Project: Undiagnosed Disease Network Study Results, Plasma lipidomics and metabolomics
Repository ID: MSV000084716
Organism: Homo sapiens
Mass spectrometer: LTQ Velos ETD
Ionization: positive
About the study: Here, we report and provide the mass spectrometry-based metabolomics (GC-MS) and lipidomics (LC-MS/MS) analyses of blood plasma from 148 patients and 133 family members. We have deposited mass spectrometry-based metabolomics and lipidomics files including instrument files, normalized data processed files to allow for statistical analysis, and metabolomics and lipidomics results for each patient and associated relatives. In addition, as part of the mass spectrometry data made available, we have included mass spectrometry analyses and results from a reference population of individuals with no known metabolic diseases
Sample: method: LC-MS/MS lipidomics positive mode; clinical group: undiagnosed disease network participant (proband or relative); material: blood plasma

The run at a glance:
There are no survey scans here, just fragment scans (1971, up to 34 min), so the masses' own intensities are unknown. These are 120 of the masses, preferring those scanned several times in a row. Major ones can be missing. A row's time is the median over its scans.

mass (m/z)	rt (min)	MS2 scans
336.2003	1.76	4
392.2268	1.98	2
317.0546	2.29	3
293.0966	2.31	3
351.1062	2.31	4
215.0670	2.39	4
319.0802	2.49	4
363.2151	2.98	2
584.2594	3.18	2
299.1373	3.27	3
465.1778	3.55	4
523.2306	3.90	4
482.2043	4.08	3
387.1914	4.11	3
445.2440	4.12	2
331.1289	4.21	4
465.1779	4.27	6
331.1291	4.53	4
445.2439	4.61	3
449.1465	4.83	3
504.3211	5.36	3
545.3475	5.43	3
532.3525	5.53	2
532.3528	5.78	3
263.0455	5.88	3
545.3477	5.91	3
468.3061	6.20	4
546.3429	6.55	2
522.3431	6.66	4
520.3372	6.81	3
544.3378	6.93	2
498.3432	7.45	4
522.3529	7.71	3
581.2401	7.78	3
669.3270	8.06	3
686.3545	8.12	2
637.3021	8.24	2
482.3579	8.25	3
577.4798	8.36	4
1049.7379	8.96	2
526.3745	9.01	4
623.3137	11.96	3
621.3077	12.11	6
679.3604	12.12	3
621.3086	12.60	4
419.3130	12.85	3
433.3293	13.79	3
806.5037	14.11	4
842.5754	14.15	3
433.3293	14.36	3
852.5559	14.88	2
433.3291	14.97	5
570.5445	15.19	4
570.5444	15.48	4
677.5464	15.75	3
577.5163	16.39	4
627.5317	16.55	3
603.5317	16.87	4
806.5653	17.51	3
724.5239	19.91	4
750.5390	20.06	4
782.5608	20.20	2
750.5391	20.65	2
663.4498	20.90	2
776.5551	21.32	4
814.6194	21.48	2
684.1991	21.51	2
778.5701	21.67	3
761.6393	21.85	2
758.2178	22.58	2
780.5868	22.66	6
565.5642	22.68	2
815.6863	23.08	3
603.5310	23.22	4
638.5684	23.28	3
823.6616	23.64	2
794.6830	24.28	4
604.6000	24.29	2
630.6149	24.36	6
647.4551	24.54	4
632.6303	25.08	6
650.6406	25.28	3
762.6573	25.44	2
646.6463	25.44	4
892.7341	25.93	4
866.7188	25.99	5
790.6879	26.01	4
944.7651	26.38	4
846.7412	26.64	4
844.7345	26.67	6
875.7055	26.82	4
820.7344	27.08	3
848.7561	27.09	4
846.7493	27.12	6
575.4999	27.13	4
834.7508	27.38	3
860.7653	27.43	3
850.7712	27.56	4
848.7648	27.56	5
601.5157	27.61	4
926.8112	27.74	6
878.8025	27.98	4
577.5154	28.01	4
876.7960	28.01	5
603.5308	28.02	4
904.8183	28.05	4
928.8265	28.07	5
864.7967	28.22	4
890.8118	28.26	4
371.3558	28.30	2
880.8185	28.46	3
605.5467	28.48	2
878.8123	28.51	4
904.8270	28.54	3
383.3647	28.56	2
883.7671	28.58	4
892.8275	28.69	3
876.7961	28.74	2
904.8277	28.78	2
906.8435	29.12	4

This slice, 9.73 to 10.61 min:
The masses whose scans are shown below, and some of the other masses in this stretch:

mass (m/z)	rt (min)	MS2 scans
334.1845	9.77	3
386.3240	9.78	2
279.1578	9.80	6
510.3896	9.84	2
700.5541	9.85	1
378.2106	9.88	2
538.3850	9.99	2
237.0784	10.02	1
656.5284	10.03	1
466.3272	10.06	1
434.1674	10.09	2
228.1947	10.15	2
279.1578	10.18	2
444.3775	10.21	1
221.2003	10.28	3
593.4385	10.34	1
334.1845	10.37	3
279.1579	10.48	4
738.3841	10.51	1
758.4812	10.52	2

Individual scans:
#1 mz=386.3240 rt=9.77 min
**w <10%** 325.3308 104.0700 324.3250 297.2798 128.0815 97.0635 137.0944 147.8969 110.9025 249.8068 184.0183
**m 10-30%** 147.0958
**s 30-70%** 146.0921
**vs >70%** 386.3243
Tentative composition C22H44NO4+. A better scan would help confirm this.

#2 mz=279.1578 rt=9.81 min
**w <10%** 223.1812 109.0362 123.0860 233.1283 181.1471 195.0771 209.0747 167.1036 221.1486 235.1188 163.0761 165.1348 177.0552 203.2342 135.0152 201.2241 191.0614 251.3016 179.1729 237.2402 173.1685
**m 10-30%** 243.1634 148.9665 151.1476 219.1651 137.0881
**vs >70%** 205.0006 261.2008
The ion is C16H23O4+. A better scan would help confirm this. Some main peaks are unassigned, so the spectrum may be mixed.

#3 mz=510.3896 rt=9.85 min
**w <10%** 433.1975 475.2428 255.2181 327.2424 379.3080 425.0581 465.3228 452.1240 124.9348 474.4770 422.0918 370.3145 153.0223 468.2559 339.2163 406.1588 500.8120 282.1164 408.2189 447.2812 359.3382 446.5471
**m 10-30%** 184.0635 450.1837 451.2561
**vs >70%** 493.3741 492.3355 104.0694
Tentative composition C26H57NO6P+. Some main peaks are unassigned, so the spectrum may be mixed.

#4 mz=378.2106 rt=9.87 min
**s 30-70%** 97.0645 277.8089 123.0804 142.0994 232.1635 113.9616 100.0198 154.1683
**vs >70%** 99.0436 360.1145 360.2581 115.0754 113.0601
Tentative composition C17H32NO8+. This spectrum alone may not be enough to confirm it. (p = 0.63).
Fragment ions: m/z 123.0804 C8H11O+; m/z 115.0754 C6H11O2+; m/z 113.0601 C6H9O2+; m/z 99.0436 C5H7O2+; m/z 97.0645 C6H9O+

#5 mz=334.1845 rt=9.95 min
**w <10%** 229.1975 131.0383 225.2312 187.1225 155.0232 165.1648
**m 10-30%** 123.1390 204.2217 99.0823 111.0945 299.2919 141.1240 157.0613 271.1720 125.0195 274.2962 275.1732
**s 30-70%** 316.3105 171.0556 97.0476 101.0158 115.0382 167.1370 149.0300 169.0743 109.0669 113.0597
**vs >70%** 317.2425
The ion is C15H28NO7+. A better scan would help confirm this. Some main peaks are unassigned, so the spectrum may be mixed.

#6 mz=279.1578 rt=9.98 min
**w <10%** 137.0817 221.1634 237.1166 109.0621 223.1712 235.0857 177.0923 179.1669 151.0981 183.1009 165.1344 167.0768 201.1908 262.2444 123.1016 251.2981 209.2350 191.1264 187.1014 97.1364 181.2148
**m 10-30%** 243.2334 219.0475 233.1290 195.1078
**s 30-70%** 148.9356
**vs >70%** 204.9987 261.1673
The ion is C16H23O4+. A better scan would help confirm this. Some main peaks are unassigned, so the spectrum may be mixed.

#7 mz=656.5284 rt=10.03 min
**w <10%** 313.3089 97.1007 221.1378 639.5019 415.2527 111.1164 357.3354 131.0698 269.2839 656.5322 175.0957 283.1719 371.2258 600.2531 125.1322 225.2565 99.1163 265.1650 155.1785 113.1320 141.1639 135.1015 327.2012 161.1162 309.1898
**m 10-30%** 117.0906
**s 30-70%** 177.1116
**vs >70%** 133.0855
[M+NH4]+ of C34H70O10; a weak lead is CCCCCCCCCCCCCCCCOCCOCCOCCOCCOCCOCCOCCOCCOCCO or something close to it. (p = 0.61). Likely class: Organooxygen compounds.
Fragment ions: m/z 656.5322 C34H74NO10+ precursor; m/z 639.5019 C34H71O10+ (NH3 lost); m/z 415.2527 C18H39O10+; m/z 313.3089 C20H41O2+; m/z 117.0906 C6H13O2+; m/z 111.1164 C8H15+; m/z 97.1007 C7H13+

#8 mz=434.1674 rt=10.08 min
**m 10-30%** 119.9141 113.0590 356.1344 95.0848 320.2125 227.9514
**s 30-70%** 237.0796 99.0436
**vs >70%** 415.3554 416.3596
Tentative composition C22H26F2N3O2S+. A better scan would help confirm this.

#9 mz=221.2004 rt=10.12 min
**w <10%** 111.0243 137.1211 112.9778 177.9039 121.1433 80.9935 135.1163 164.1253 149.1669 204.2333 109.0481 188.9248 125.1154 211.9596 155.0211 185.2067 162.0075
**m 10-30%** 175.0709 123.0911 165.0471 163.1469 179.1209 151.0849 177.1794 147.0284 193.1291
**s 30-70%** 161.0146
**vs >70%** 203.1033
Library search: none. No confident formula. Fragments with one fitting formula: 135.1163 C10H15+, 123.0911 C7H11N2+.

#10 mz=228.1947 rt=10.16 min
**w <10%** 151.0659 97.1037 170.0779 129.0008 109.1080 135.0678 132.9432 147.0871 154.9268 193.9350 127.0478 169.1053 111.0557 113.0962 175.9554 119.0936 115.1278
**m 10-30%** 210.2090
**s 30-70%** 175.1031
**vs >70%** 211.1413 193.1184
Tentative composition C13H26NO2+. A better scan would help confirm this. Some main peaks are unassigned, so the spectrum may be mixed.

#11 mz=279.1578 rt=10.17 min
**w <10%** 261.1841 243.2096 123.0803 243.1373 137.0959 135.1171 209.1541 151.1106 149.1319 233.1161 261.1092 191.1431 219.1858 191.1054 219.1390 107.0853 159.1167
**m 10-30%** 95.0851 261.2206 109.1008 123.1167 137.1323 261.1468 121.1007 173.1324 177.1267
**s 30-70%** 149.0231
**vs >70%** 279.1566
C16H23O4+; most likely C16H22O4 as [M+H]+. No structure assigned. (p = 0.93). Likely class: Benzene and substituted derivatives.
Fragment ions: m/z 279.1566 C16H23O4+ precursor; m/z 261.1468 C16H21O3+ (H2O lost); m/z 243.1373 C16H19O2+ (2 H2O lost); m/z 233.1161 C14H17O3+ (C2H6O lost); m/z 191.1431 C13H19O+ (C3H4O3 lost); m/z 191.1054 C12H15O2+ (C4H8O2 lost); m/z 177.1267 C12H17O+; m/z 173.1324 C13H17+; m/z 159.1167 C12H15+; m/z 151.1106 C10H15O+; m/z 149.1319 C11H17+; m/z 149.0231 C8H5O3+; m/z 137.1323 C10H17+; m/z 137.0959 C9H13O+; m/z 135.1171 C10H15+; m/z 123.1167 C9H15+; m/z 123.0803 C8H11O+; m/z 121.1007 C9H13+; m/z 109.1008 C8H13+; m/z 107.0853 C8H11+; m/z 95.0851 C7H11+

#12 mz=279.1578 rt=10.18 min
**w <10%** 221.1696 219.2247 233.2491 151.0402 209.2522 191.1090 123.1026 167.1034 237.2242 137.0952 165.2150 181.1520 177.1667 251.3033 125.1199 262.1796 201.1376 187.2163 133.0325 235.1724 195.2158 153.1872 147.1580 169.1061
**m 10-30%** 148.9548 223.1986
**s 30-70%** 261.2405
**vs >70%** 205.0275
The ion is C16H23O4+. A better scan would help confirm this. Some main peaks are unassigned, so the spectrum may be mixed.

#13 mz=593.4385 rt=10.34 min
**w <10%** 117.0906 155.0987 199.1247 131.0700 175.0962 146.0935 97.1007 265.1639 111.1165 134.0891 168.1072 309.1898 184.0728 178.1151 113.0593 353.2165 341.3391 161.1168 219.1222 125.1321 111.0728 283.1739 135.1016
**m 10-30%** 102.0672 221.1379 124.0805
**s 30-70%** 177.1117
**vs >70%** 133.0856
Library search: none. Tentative formulas, best first: C35H61O7+ 0.61. If right, neutral C35H60O7, [M+H]+. Under C35H61O7+: assigned product ions: 175.0962 C8H15O4+, 131.0700 C6H11O3+, 117.0906 C6H13O2+, 97.1007 C7H13+.

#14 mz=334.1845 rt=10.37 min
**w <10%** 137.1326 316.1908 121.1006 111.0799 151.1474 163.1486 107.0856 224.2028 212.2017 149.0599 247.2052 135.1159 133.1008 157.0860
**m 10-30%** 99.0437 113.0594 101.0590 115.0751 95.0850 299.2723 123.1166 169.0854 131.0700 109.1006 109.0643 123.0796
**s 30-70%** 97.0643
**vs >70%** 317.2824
C15H28NO7+; most likely C15H24O7 as [M+NH4]+. No structure assigned. A better scan would help confirm this. (p = 0.70).
Fragment ions: m/z 169.0854 C9H13O3+; m/z 163.1486 C12H19+; m/z 157.0860 C8H13O3+; m/z 151.1474 C11H19+; m/z 149.0599 C9H9O2+; m/z 137.1326 C10H17+; m/z 135.1159 C10H15+; m/z 133.1008 C10H13+; m/z 131.0700 C6H11O3+; m/z 123.1166 C9H15+; m/z 123.0796 C8H11O+; m/z 121.1006 C9H13+; m/z 115.0751 C6H11O2+; m/z 113.0594 C6H9O2+; m/z 111.0799 C7H11O+; m/z 109.1006 C8H13+; m/z 109.0643 C7H9O+; m/z 107.0856 C8H11+; m/z 101.0590 C5H9O2+; m/z 99.0437 C5H7O2+; m/z 97.0643 C6H9O+; m/z 95.0850 C7H11+

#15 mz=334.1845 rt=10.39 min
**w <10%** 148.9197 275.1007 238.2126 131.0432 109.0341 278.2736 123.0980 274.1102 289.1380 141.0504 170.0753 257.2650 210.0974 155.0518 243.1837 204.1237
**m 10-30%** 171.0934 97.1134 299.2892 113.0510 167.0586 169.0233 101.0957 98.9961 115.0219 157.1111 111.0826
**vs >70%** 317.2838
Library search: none. No confident formula. Fragments with one fitting formula: 101.0957 C6H13O+.

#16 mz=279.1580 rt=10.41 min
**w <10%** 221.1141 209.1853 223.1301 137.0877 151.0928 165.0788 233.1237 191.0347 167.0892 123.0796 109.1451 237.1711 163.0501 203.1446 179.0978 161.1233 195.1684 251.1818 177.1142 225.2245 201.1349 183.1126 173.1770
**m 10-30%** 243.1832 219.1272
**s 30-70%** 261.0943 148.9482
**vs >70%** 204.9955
The ion is C16H23O4+. A better scan would help confirm this. Some main peaks are unassigned, so the spectrum may be mixed.

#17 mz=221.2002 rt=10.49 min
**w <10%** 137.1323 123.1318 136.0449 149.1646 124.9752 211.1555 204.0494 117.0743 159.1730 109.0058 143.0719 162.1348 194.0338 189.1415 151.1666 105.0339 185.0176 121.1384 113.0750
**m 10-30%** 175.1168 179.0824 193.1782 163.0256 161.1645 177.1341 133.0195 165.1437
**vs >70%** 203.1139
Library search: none. No confident formula. Fragments with one fitting formula: 137.1323 C10H17+.

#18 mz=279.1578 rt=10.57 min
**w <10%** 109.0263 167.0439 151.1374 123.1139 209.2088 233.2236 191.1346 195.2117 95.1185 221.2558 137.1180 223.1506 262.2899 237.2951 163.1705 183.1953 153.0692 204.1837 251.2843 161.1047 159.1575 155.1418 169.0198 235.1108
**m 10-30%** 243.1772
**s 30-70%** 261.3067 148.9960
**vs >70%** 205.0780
The ion is C16H23O4+. A better scan would help confirm this. Some main peaks are unassigned, so the spectrum may be mixed.

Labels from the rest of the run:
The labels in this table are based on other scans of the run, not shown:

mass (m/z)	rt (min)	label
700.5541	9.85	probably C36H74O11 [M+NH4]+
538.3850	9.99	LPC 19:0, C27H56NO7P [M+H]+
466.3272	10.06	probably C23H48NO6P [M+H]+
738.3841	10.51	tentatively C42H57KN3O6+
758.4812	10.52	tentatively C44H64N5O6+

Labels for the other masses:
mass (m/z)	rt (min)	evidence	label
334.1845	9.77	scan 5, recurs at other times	probably C15H28NO7+ (the spectrum may be mixed) (perhaps background, or a peak's tail)
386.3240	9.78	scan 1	tentatively C22H44NO4+
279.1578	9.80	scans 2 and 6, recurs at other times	probably C16H23O4+ (the spectrum may be mixed) (perhaps background, or a peak's tail)
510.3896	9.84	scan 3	tentatively C26H57NO6P+ (the spectrum may be mixed)
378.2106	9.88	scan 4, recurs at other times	tentatively C17H32NO8+ (perhaps background, or a peak's tail)
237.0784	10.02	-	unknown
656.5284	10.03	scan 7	tentatively CCCCCCCCCCCCCCCCOCCOCCOCCOCCOCCOCCOCCOCCOCCO or an isomer, C34H70O10 [M+NH4]+, usually a lab contaminant
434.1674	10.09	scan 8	tentatively C22H26F2N3O2S+
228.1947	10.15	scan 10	tentatively C13H26NO2+ (the spectrum may be mixed)
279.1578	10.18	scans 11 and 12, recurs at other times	probably C16H22O4 [M+H]+ (perhaps background, or a peak's tail)
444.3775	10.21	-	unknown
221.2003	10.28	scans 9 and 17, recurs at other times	unknown (perhaps background, or a peak's tail)
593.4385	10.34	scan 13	unknown
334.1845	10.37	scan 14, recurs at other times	probably C15H24O7 [M+NH4]+ (perhaps background, or a peak's tail)
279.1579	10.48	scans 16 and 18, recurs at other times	probably C16H23O4+ (the spectrum may be mixed) (perhaps background, or a peak's tail)